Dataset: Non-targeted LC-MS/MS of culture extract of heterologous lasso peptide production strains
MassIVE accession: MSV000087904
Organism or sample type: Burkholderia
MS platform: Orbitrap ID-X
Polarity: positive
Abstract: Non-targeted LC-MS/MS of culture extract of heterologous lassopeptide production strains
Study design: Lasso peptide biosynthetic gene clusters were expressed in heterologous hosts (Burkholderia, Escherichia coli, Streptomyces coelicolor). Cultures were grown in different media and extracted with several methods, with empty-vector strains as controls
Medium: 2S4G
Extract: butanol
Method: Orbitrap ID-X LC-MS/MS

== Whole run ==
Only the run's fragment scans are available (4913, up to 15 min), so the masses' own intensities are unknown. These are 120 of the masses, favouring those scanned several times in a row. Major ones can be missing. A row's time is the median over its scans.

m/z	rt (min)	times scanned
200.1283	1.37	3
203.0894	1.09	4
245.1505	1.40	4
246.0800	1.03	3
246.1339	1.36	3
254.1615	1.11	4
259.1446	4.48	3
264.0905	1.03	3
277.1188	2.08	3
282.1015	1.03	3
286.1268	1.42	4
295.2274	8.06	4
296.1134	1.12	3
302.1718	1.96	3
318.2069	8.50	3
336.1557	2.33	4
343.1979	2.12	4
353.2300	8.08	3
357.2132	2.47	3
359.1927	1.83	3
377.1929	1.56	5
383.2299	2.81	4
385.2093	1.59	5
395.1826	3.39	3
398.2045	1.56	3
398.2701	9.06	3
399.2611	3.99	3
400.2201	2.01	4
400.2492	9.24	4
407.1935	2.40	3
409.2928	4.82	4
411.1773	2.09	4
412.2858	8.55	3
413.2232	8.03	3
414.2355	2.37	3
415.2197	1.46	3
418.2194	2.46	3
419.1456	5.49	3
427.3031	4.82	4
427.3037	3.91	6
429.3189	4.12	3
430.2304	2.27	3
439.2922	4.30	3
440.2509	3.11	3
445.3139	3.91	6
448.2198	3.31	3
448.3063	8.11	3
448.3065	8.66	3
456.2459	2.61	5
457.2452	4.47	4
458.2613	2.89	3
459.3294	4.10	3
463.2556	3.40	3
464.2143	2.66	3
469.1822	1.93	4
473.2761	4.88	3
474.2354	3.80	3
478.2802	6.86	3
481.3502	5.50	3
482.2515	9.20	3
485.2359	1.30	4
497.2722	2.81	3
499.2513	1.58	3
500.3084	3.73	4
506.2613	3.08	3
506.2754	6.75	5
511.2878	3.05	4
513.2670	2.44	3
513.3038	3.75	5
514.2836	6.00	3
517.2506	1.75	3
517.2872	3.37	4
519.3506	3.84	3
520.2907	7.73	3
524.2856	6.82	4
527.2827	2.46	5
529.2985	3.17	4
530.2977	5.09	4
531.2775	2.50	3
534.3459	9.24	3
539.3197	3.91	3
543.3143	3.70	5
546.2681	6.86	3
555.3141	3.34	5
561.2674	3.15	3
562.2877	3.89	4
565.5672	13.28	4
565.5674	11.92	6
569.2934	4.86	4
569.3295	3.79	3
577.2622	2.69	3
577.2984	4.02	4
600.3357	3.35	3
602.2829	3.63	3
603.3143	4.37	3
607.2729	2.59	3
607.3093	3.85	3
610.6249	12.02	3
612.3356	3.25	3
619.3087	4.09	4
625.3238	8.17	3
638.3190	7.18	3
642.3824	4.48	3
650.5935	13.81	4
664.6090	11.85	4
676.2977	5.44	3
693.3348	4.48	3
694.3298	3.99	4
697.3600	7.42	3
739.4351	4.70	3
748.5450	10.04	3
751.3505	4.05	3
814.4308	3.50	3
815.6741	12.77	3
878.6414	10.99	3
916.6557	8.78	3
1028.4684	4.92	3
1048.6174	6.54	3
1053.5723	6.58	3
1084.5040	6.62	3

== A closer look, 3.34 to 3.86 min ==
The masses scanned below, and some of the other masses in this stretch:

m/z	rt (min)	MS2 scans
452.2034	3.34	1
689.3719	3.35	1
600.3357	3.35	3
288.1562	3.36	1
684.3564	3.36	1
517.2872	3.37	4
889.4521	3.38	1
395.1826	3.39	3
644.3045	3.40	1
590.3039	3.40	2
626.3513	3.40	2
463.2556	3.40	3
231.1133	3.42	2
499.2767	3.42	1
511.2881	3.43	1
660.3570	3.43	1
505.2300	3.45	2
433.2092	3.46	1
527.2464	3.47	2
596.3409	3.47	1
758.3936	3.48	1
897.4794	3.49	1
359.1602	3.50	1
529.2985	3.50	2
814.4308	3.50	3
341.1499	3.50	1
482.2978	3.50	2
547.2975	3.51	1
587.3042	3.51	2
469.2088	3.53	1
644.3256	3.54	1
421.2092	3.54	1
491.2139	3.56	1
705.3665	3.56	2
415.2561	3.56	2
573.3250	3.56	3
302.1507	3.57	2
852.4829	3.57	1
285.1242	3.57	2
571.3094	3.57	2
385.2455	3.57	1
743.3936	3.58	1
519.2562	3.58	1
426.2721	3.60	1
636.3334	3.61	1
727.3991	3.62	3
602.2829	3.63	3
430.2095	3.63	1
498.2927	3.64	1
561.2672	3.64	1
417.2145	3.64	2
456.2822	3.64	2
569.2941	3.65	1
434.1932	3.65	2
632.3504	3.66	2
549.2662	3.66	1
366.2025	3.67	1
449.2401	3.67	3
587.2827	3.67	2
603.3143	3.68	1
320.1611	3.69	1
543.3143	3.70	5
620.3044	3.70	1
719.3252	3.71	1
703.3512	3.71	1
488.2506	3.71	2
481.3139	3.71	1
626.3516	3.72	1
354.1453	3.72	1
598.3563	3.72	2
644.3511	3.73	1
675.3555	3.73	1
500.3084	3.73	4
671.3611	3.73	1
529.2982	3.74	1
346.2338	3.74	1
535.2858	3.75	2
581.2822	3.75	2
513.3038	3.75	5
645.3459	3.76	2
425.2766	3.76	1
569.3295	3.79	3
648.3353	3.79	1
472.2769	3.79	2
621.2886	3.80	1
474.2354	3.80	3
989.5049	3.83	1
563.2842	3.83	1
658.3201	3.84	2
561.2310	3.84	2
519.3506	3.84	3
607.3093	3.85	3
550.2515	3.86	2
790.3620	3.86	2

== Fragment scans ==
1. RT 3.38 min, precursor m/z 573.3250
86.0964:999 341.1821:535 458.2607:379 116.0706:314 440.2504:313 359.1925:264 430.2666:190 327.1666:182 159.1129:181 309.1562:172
C25H45N6O9+; most likely C25H44N6O9 as [M+H]+. No structure assigned. A better scan would help confirm this. (p = 0.93).
Peak formulas, by exact mass:
- 458.2607 C20H36N5O7+
- 440.2504 C20H34N5O6+
- 430.2666 C19H36N5O6+
- 359.1925 C15H27N4O6+
- 327.1666 C14H23N4O5+
- 309.1562 C14H21N4O4+
- 159.1129 C7H15N2O2+
- 116.0706 C5H10NO2+
- 86.0964 C5H12N+

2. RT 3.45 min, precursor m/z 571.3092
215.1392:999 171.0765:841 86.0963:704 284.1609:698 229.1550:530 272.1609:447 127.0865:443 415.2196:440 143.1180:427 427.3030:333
C25H43N6O9+; most likely C25H42N6O9 as [M+H]+. No structure assigned. (p = 0.99).
Peak formulas, by exact mass:
- 415.2196 C18H31N4O7+
- 284.1609 C13H22N3O4+
- 272.1609 C12H22N3O4+
- 229.1550 C11H21N2O3+
- 215.1392 C10H19N2O3+
- 171.0765 C7H11N2O3+
- 143.1180 C7H15N2O+
- 127.0865 C6H11N2O+
- 86.0963 C5H12N+

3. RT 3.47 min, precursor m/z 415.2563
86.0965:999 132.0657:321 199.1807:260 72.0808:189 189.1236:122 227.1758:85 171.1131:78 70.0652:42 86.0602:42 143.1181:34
Ion formula probably C19H35N4O6+. (p = 0.59).
Peak formulas, by exact mass:
- 227.1758 C12H23N2O2+
- 199.1807 C11H23N2O+
- 189.1236 C8H17N2O3+
- 171.1131 C8H15N2O2+
- 132.0657 C5H10NO3+
- 86.0965 C5H12N+
- 86.0602 C4H8NO+
- 72.0808 C4H10N+
- 70.0652 C4H8N+

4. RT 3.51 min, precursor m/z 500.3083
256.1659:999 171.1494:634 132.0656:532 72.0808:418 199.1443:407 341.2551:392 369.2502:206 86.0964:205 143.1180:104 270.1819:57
C23H42N5O7+; most likely C23H41N5O7 as [M+H]+. No structure assigned. (p = 1.00).
Peak formulas, by exact mass:
- 369.2502 C18H33N4O4+
- 341.2551 C17H33N4O3+
- 270.1819 C13H24N3O3+
- 256.1659 C12H22N3O3+
- 199.1443 C10H19N2O2+
- 171.1494 C9H19N2O+
- 143.1180 C7H15N2O+
- 132.0656 C5H10NO3+
- 86.0964 C5H12N+
- 72.0808 C4H10N+

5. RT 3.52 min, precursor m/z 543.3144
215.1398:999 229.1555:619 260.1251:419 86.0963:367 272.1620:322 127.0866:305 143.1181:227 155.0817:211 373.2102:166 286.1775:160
C24H43N6O8+; most likely C24H42N6O8 as [M+H]+. No structure assigned. A better scan would help confirm this. (p = 0.90).
Peak formulas, by exact mass:
- 373.2102 C18H31NO7+•
- 260.1251 C10H18N3O5+
- 229.1555 C11H21N2O3+
- 215.1398 C10H19N2O3+
- 155.0817 C7H11N2O2+
- 143.1181 C7H15N2O+
- 127.0866 C6H11N2O+
- 86.0963 C5H12N+

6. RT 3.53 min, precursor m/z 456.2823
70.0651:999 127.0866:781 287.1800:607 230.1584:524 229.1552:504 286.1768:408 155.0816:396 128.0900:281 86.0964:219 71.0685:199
C21H38N5O6+; most likely C21H37N5O6 as [M+H]+. No structure assigned. (p = 0.94).
Peak formulas, by exact mass:
- 286.1768 C13H24N3O4+
- 229.1552 C11H21N2O3+
- 155.0816 C7H11N2O2+
- 127.0866 C6H11N2O+
- 86.0964 C5H12N+
- 70.0651 C4H8N+

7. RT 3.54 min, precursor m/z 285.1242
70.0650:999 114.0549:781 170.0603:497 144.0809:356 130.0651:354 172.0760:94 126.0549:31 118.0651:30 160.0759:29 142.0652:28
Composition C16H17N2O3+; not identified further. (p = 0.99).
Possible structures for C16H18N2O4 [M+H-H2O]+ (probability):
- O=C(O)C1CCCN1C(=O)C(O)Cc1c[nH]c2ccccc12 (in silico) (0.13)
- other (0.87)
Peak formulas, by exact mass:
- 172.0760 C11H10NO+
- 170.0603 C11H8NO+
- 144.0809 C10H10N+
- 130.0651 C9H8N+
- 114.0549 C5H8NO2+
- 70.0650 C4H8N+

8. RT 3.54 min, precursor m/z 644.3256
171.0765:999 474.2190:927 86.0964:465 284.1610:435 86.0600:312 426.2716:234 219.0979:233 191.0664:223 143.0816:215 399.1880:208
C27H46N7O11+; most likely C27H45N7O11 as [M+H]+. No structure assigned. (p = 0.98).
Peak formulas, by exact mass:
- 474.2190 C19H32N5O9+
- 399.1880 C17H27N4O7+
- 219.0979 C8H15N2O5+
- 191.0664 C6H11N2O5+
- 171.0765 C7H11N2O3+
- 143.0816 C6H11N2O2+
- 86.0964 C5H12N+
- 86.0600 C4H8NO+

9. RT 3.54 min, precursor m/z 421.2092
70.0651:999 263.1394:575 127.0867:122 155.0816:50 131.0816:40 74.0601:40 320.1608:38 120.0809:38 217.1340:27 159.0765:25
C20H29N4O6+; most likely C20H28N4O6 as [M+H]+. No structure assigned. (p = 1.00).
Possible structures for C20H28N4O6 [M+H]+ (probability):
- CC(O)C(N)C(=O)NCC(=O)N1CCCC1C(=O)NC(Cc1ccccc1)C(=O)O (in silico) (0.17)
- other (0.83)
Peak formulas, by exact mass:
- 263.1394 C14H19N2O3+
- 155.0816 C7H11N2O2+
- 127.0867 C6H11N2O+
- 70.0651 C4H8N+

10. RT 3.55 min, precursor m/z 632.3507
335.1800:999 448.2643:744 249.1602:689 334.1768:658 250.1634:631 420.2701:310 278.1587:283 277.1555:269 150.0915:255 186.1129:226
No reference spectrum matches. Formula: undetermined. Small ions: 150.0915 C9H12NO+.

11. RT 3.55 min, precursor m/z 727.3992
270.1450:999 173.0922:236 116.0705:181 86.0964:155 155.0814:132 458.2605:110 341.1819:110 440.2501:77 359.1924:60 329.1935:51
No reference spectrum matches. Formula: undetermined. Small ions: 173.0922 C7H13N2O3+, 155.0814 C7H11N2O2+, 116.0705 C5H10NO2+, 86.0964 C5H12N+.

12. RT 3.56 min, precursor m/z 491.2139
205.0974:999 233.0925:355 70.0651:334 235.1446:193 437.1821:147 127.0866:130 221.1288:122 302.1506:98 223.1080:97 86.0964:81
Ion formula probably C23H31N4O8+. (p = 0.60).
Peak formulas, by exact mass:
- 437.1821 C23H25N4O5+ (loss of 3 H2O)
- 302.1506 C16H20N3O3+
- 235.1446 C13H19N2O2+
- 233.0925 C12H13N2O3+
- 223.1080 C11H15N2O3+
- 221.1288 C12H17N2O2+
- 205.0974 C11H13N2O2+
- 127.0866 C6H11N2O+
- 86.0964 C5H12N+
- 70.0651 C4H8N+

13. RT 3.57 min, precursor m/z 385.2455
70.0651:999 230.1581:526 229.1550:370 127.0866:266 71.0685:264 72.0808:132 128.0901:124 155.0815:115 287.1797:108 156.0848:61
C18H33N4O5+; most likely C18H32N4O5 as [M+H]+. No structure assigned. (p = 1.00). Class: Polypeptides.
Peak formulas, by exact mass:
- 229.1550 C11H21N2O3+
- 155.0815 C7H11N2O2+
- 127.0866 C6H11N2O+
- 72.0808 C4H10N+
- 70.0651 C4H8N+

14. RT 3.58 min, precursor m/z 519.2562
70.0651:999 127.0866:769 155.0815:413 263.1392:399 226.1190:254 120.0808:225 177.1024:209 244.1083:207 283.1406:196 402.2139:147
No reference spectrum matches. Ranked ion formulas (unconfirmed): C24H35N6O7+, score 0.14. Small ions: 155.0815 C7H11N2O2+, 127.0866 C6H11N2O+, 120.0808 C8H10N+, 70.0651 C4H8N+.

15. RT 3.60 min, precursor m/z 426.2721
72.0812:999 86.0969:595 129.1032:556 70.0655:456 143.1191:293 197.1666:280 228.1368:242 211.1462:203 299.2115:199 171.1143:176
Ion formula probably C20H36N5O5+. This ion alone may not settle the call. (p = 0.68).
Peak formulas, by exact mass:
- 299.2115 C19H27N2O+
- 228.1368 C13H16N4+•
- 129.1032 C6H13N2O+
- 86.0969 C5H12N+
- 72.0812 C4H10N+
- 70.0655 C4H8N+

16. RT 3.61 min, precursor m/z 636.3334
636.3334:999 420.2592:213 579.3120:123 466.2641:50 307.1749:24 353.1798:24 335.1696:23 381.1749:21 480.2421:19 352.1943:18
C27H47N7NaO9+; most likely C27H47N7O9 as [M+Na]+. No structure assigned. (p = 0.90).
Peak formulas, by exact mass:
- 636.3334 precursor
- 381.1749 C15H26N4NaO6+

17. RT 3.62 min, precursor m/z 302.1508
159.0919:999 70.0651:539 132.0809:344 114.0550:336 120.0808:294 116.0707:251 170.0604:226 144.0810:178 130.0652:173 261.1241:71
Composition C16H20N3O3+; not identified further. (p = 1.00).
Peak formulas, by exact mass:
- 261.1241 C14H17N2O3+ (loss of C2H3N)
- 170.0604 C11H8NO+
- 159.0919 C10H11N2+
- 144.0810 C10H10N+
- 132.0809 C9H10N+
- 130.0652 C9H8N+
- 120.0808 C8H10N+
- 116.0707 C5H10NO2+
- 114.0550 C5H8NO2+
- 70.0651 C4H8N+

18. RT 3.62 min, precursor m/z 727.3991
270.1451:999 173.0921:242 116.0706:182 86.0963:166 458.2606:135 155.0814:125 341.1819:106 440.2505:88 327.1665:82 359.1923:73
Ion formula probably C32H55N8O11+. A better scan would help confirm this. (p = 0.73).
Peak formulas, by exact mass:
- 270.1451 C12H20N3O4+
- 173.0921 C7H13N2O3+
- 155.0814 C7H11N2O2+
- 116.0706 C5H10NO2+
- 86.0963 C5H12N+

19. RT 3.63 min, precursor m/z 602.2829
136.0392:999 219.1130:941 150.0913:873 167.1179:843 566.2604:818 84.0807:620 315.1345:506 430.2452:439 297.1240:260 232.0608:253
C29H40N5O9+; most likely C29H39N5O9 as [M+H]+. No structure assigned. (p = 0.76).
Peak formulas, by exact mass:
- 566.2604 C29H36N5O7+ (loss of 2 H2O)
- 315.1345 C17H19N2O4+
- 297.1240 C17H17N2O3+
- 232.0608 C12H10NO4+
- 219.1130 C12H15N2O2+
- 167.1179 C9H15N2O+
- 150.0913 C9H12NO+
- 136.0392 C7H6NO2+
- 84.0807 C5H10N+

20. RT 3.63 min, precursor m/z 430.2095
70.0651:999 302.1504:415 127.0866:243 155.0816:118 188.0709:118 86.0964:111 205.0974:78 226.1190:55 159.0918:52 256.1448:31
C21H28N5O5+; most likely C21H27N5O5 as [M+H]+. No structure assigned. (p = 1.00).
Possible structures for C21H27N5O5 [M+H]+ (probability):
- CC(N)C(=O)NCC(=O)N1CCCC1C(=O)NC(Cc1c[nH]c2ccccc12)C(=O)O (in silico) (0.18)
- other (0.82)
Peak formulas, by exact mass:
- 302.1504 C16H20N3O3+
- 226.1190 C10H16N3O3+
- 205.0974 C11H13N2O2+
- 188.0709 C11H10NO2+
- 159.0918 C10H11N2+
- 155.0816 C7H11N2O2+
- 127.0866 C6H11N2O+
- 86.0964 C5H12N+
- 70.0651 C4H8N+

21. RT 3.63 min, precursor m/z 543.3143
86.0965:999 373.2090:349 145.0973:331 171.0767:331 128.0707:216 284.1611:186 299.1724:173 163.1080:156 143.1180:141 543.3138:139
Ion formula probably C24H43N6O8+. A better scan would help confirm this. (p = 0.76).
Peak formulas, by exact mass:
- 543.3138 precursor
- 373.2090 C16H29N4O6+
- 299.1724 C13H23N4O4+
- 284.1611 C13H22N3O4+
- 171.0767 C7H11N2O3+
- 163.1080 C6H15N2O3+
- 145.0973 C6H13N2O2+
- 143.1180 C7H15N2O+
- 128.0707 C6H10NO2+
- 86.0965 C5H12N+

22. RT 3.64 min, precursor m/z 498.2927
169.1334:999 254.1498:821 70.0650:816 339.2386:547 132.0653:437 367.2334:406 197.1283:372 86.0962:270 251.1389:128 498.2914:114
C23H40N5O7+; most likely C23H39N5O7 as [M+H]+. No structure assigned. (p = 0.99). Class: Polypeptides.
Peak formulas, by exact mass:
- 498.2914 precursor
- 367.2334 C18H31N4O4+
- 254.1498 C12H20N3O3+
- 251.1389 C13H19N2O3+
- 197.1283 C10H17N2O2+
- 169.1334 C9H17N2O+
- 132.0653 C5H10NO3+
- 86.0962 C5H12N+
- 70.0650 C4H8N+

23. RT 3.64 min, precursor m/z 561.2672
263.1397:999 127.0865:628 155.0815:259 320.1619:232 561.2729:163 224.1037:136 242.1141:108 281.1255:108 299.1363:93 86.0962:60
C26H37N6O8+; most likely C26H36N6O8 as [M+H]+. No structure assigned. (p = 1.00).
Possible structures for C26H36N6O8 [M+H]+ (probability):
- NCC(=O)N1CCCC1C(=O)NC(CO)C(=O)NCC(=O)N1CCCC1C(=O)NC(Cc1ccccc1)C(=O)O (in silico) (0.19)
- other (0.81)
Peak formulas, by exact mass:
- 561.2729 precursor
- 263.1397 C14H19N2O3+
- 242.1141 C10H16N3O4+
- 224.1037 C10H14N3O3+
- 155.0815 C7H11N2O2+
- 127.0865 C6H11N2O+
- 86.0962 C5H12N+

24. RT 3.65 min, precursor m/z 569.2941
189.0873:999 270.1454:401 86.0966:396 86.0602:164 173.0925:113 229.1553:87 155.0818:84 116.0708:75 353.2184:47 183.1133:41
Composition C25H41N6O9+; not identified further. This ion alone may not settle the call. (p = 0.95).
Peak formulas, by exact mass:
- 270.1454 C12H20N3O4+
- 229.1553 C11H21N2O3+
- 189.0873 C7H13N2O4+
- 183.1133 C9H15N2O2+
- 173.0925 C7H13N2O3+
- 155.0818 C7H11N2O2+
- 116.0708 C5H10NO2+
- 86.0966 C5H12N+
- 86.0602 C4H8NO+

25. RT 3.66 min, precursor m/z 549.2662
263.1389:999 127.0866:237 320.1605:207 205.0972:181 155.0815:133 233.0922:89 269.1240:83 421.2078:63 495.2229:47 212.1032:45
C25H37N6O8+; most likely C25H36N6O8 as [M+H]+. No structure assigned. (p = 0.99). Class: Polypeptides.
Peak formulas, by exact mass:
- 421.2078 C20H29N4O6+
- 320.1605 C16H22N3O4+
- 263.1389 C14H19N2O3+
- 233.0922 C12H13N2O3+
- 212.1032 C9H14N3O3+
- 205.0972 C11H13N2O2+
- 155.0815 C7H11N2O2+
- 127.0866 C6H11N2O+

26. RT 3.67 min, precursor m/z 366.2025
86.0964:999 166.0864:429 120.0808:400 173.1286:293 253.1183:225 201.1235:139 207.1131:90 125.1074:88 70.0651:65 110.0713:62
C18H28N3O5+; most likely C18H27N3O5 as [M+H]+. No structure assigned. (p = 0.97).
Possible structures for C18H27N3O5 [M+H]+ (probability):
- Ile-Ser-Phe, CCC(C)C(N)C(=O)NC(CO)C(=O)NC(Cc1ccccc1)C(=O)O (0.50)
- Leu-Ser-Phe, CC(C)CC(N)C(=O)NC(CO)C(=O)NC(Cc1ccccc1)C(=O)O (0.12)
- other (0.38)
Peak formulas, by exact mass:
- 253.1183 C12H17N2O4+
- 207.1131 C11H15N2O2+
- 201.1235 C9H17N2O3+
- 173.1286 C8H17N2O2+
- 166.0864 C9H12NO2+
- 125.1074 C7H13N2+
- 120.0808 C8H10N+
- 110.0713 C5H8N3+
- 86.0964 C5H12N+
- 70.0651 C4H8N+

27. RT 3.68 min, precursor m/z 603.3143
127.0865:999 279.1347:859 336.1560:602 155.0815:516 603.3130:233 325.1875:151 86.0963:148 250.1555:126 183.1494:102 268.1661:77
C29H43N6O8+; most likely C29H42N6O8 as [M+H]+. No structure assigned. (p = 0.99).
Peak formulas, by exact mass:
- 603.3130 precursor
- 336.1560 C16H22N3O5+
- 325.1875 C15H25N4O4+
- 268.1661 C13H22N3O3+
- 250.1555 C13H20N3O2+
- 183.1494 C10H19N2O+
- 155.0815 C7H11N2O2+
- 127.0865 C6H11N2O+
- 86.0963 C5H12N+

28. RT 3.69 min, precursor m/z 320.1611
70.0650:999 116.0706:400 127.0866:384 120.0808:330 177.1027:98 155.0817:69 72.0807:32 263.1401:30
Composition C16H22N3O4+; not identified further. May be an in-source fragment. (p = 1.00).
Peak formulas, by exact mass:
- 177.1027 C10H13N2O+
- 155.0817 C7H11N2O2+
- 127.0866 C6H11N2O+
- 120.0808 C8H10N+
- 116.0706 C5H10NO2+
- 70.0650 C4H8N+

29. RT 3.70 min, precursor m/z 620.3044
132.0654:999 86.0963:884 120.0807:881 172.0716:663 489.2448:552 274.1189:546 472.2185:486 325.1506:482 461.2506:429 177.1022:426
C28H42N7O9+; most likely C28H41N7O9 as [M+H]+. No structure assigned. (p = 1.00).
Peak formulas, by exact mass:
- 489.2448 C23H33N6O6+
- 472.2185 C23H30N5O6+
- 274.1189 C14H16N3O3+
- 177.1022 C10H13N2O+
- 172.0716 C6H10N3O3+
- 132.0654 C5H10NO3+
- 120.0807 C8H10N+
- 86.0963 C5H12N+

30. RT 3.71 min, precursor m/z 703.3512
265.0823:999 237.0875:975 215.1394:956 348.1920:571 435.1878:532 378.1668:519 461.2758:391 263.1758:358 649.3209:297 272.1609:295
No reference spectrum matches. Formula: undetermined. Mass differences fit 3 H2O to 649.3209.

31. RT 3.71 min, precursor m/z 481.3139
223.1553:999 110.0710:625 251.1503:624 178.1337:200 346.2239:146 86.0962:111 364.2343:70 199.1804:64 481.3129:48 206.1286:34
C23H41N6O5+; most likely C23H40N6O5 as [M+H]+. No structure assigned. (p = 0.98). Class: Polypeptides.
Possible structures for C23H40N6O5 [M+H]+ (probability):
- CC(C)CC(NC(=O)C(N)Cc1cnc[nH]1)C(=O)NC(CC(C)C)C(=O)NC(C(=O)O)C(C)C (in silico) (0.06)
- CCC(C)C(NC(=O)C(N)Cc1cnc[nH]1)C(=O)NC(CC(C)C)C(=O)NC(C(=O)O)C(C)C (in silico) (0.04)
- other (0.90)
Peak formulas, by exact mass:
- 481.3129 precursor
- 364.2343 C18H30N5O3+
- 346.2239 C18H28N5O2+
- 251.1503 C12H19N4O2+
- 223.1553 C11H19N4O+
- 199.1804 C11H23N2O+
- 178.1337 C10H16N3+
- 110.0710 C5H8N3+
- 86.0962 C5H12N+

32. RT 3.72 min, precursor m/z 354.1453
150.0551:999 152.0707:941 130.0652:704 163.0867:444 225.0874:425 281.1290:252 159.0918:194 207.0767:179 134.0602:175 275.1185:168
C19H20N3O4+; most likely C19H19N3O4 as [M+H]+. No structure assigned. (p = 0.87).
Possible structures for C19H19N3O4 [M+H]+ (probability):
- Cc1ncc(CO)c(C2NC(C(=O)O)Cc3c2[nH]c2ccccc32)c1O (0.46)
- Cc1ncc(CO)c(C=NC(Cc2c[nH]c3ccccc23)C(=O)O)c1O (0.09)
- O=C(O)C1=CC(=CC=NC(Cc2c[nH]c3ccccc23)C(=O)O)CCN1 (0.03)
- other (0.42)
Peak formulas, by exact mass:
- 281.1290 C17H17N2O2+ (loss of C2H3NO2)
- 275.1185 C18H15N2O+ (loss of CH5NO3)
- 225.0874 C10H13N2O4+
- 207.0767 C10H11N2O3+
- 163.0867 C9H11N2O+
- 159.0918 C10H11N2+
- 152.0707 C8H10NO2+
- 150.0551 C8H8NO2+
- 134.0602 C8H8NO+
- 130.0652 C9H8N+

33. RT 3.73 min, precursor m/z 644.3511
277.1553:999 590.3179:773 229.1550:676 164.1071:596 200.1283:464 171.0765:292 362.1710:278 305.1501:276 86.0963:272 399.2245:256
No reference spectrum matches. Ranked ion formulas (unconfirmed): C29H50N5O11+, score 0.26. Mass differences fit 3 H2O to 590.3179. Small ions: 171.0765 C7H11N2O3+, 164.1071 C10H14NO+, 86.0963 C5H12N+.

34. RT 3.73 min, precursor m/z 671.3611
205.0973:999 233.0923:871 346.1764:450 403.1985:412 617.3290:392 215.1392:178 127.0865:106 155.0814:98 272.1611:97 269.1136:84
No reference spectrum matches. Formula: undetermined. Mass differences fit 3 H2O to 617.3290. Small ions: 155.0814 C7H11N2O2+, 127.0865 C6H11N2O+.

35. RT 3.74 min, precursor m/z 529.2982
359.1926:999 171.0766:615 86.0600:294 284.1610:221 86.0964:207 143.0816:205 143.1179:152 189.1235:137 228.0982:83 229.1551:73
C23H41N6O8+; most likely C23H40N6O8 as [M+H]+. No structure assigned. (p = 0.98).
Peak formulas, by exact mass:
- 359.1926 C15H27N4O6+
- 284.1610 C13H22N3O4+
- 229.1551 C11H21N2O3+
- 228.0982 C9H14N3O4+
- 189.1235 C8H17N2O3+
- 171.0766 C7H11N2O3+
- 143.1179 C7H15N2O+
- 143.0816 C6H11N2O2+
- 86.0964 C5H12N+
- 86.0600 C4H8NO+

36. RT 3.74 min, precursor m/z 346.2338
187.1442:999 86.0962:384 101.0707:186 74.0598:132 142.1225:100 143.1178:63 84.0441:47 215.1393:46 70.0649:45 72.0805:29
Tentatively Thr-Ile-Leu, CCC(C)C(NC(=O)C(N)C(C)O)C(=O)NC(CC(C)C)C(=O)O or a related isomer (C16H31N3O5, [M+H]+). (p = 0.51). Class: Polypeptides.
Possible structures for C16H31N3O5 [M+H]+ (probability):
- Thr-Ile-Leu, CCC(C)C(NC(=O)C(N)C(C)O)C(=O)NC(CC(C)C)C(=O)O (0.09)
- Thr-Ile-Ile, CCC(C)C(NC(=O)C(NC(=O)C(N)C(C)O)C(C)CC)C(=O)O (0.05)
- Thr-Leu-Leu, CC(C)CC(NC(=O)C(CC(C)C)NC(=O)C(N)C(C)O)C(=O)O (0.05)
- Thr-Leu-Ile, CCC(C)C(NC(=O)C(CC(C)C)NC(=O)C(N)C(C)O)C(=O)O (0.04)
- other (0.77)
Peak formulas, by exact mass:
- 215.1393 C10H19N2O3+
- 187.1442 C9H19N2O2+
- 143.1178 C7H15N2O+
- 142.1225 C8H16NO+
- 101.0707 C4H9N2O+
- 86.0962 C5H12N+
- 84.0441 C4H6NO+
- 74.0598 C3H8NO+
- 70.0649 C4H8N+

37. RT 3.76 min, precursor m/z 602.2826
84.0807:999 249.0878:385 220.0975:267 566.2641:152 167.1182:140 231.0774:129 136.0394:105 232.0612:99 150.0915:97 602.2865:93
C29H40N5O9+; most likely C29H39N5O9 as [M+H]+. No structure assigned. (p = 0.90).
Peak formulas, by exact mass:
- 602.2865 precursor
- 249.0878 C12H13N2O4+
- 231.0774 C12H11N2O3+
- 220.0975 C12H14NO3+
- 167.1182 C9H15N2O+
- 150.0915 C9H12NO+
- 136.0394 C7H6NO2+
- 84.0807 C5H10N+

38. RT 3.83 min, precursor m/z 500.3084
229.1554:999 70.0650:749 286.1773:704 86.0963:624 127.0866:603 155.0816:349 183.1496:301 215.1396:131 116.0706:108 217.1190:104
C23H42N5O7+; most likely C23H41N5O7 as [M+H]+. No structure assigned. (p = 0.99).
Peak formulas, by exact mass:
- 229.1554 C11H21N2O3+
- 217.1190 C9H17N2O4+
- 215.1396 C10H19N2O3+
- 183.1496 C10H19N2O+
- 155.0816 C7H11N2O2+
- 127.0866 C6H11N2O+
- 116.0706 C5H10NO2+
- 86.0963 C5H12N+
- 70.0650 C4H8N+

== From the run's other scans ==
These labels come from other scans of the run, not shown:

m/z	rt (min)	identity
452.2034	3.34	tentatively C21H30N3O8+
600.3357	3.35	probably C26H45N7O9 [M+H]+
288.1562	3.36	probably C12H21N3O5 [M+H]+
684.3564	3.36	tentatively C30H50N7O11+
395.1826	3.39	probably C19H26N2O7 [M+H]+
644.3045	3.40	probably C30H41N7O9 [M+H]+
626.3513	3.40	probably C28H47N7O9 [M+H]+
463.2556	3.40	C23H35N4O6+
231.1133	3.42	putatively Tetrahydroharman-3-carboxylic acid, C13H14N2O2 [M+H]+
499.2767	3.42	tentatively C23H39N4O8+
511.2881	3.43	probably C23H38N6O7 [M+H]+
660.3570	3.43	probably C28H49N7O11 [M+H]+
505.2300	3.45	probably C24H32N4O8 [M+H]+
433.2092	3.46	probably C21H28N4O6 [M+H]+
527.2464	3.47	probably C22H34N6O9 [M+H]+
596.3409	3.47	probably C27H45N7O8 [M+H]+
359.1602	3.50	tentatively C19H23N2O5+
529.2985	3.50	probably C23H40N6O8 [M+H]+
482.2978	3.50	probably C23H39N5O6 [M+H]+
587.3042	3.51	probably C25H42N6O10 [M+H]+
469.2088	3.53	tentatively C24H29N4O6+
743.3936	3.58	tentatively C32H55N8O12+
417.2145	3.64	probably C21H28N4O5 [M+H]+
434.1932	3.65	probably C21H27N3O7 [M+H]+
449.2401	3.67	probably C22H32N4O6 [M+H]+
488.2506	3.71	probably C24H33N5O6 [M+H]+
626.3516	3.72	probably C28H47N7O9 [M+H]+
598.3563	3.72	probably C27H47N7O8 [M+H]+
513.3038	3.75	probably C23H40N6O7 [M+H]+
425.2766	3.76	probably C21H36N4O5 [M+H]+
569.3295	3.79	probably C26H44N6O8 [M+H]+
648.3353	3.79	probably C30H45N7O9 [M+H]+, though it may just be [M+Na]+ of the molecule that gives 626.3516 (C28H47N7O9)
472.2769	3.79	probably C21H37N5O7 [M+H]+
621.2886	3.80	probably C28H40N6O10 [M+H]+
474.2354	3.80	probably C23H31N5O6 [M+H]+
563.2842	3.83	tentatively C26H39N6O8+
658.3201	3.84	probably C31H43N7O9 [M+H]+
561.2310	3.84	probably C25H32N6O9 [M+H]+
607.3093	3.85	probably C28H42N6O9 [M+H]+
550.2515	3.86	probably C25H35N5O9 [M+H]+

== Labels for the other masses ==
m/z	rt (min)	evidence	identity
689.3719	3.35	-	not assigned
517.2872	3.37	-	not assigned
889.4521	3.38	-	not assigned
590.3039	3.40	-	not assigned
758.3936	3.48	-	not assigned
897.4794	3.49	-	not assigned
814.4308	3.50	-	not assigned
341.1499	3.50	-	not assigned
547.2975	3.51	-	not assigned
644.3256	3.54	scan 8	probably C27H45N7O11 [M+H]+
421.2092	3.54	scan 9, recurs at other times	probably C20H28N4O6 [M+H]+ (perhaps background, or a peak's tail)
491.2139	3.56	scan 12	tentatively C23H31N4O8+
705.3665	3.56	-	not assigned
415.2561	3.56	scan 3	tentatively C19H35N4O6+
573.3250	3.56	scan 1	probably C25H44N6O9 [M+H]+
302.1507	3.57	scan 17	C16H20N3O3+
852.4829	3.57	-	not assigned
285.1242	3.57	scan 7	C16H17N2O3+
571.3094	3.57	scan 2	probably C25H42N6O9 [M+H]+
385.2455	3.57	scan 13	probably C18H32N4O5 [M+H]+
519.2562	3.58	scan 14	not assigned
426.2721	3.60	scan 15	tentatively C20H36N5O5+
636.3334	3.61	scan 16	probably C27H47N7O9 [M+Na]+
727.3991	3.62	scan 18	tentatively C32H55N8O11+
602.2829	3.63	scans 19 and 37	probably C29H39N5O9 [M+H]+
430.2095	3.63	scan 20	probably C21H27N5O5 [M+H]+
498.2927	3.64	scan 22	probably C23H39N5O7 [M+H]+
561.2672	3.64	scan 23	probably C26H36N6O8 [M+H]+
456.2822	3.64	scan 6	probably C21H37N5O6 [M+H]+
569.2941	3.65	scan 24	probably C25H41N6O9+
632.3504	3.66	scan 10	not assigned
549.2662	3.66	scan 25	probably C25H36N6O8 [M+H]+
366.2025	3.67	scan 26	probably C18H27N3O5 [M+H]+
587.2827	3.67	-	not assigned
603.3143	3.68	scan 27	probably C29H42N6O8 [M+H]+
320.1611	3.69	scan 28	C16H22N3O4+
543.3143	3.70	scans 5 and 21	probably C24H42N6O8 [M+H]+
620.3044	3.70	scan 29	probably C28H41N7O9 [M+H]+
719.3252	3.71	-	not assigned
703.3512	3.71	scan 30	not assigned
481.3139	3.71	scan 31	probably C23H40N6O5 [M+H]+
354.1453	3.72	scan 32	probably C19H19N3O4 [M+H]+
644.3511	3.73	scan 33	not assigned
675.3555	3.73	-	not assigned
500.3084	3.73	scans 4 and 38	probably C23H41N5O7 [M+H]+
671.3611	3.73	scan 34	not assigned
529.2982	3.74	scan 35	probably C23H40N6O8 [M+H]+
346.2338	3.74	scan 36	tentatively Thr-Ile-Leu or an isomer, C16H31N3O5 [M+H]+
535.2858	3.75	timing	probably [M+Na]+ of the molecule that gives 513.3038 (C23H40N6O7)
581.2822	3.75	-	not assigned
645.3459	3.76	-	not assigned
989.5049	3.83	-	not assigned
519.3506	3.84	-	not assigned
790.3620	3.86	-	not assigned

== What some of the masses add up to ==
- At 3.75 min, 2 masses probably come from one molecule, C23H40N6O7: 513.3038 [M+H]+ and 535.2858 [M+Na]+.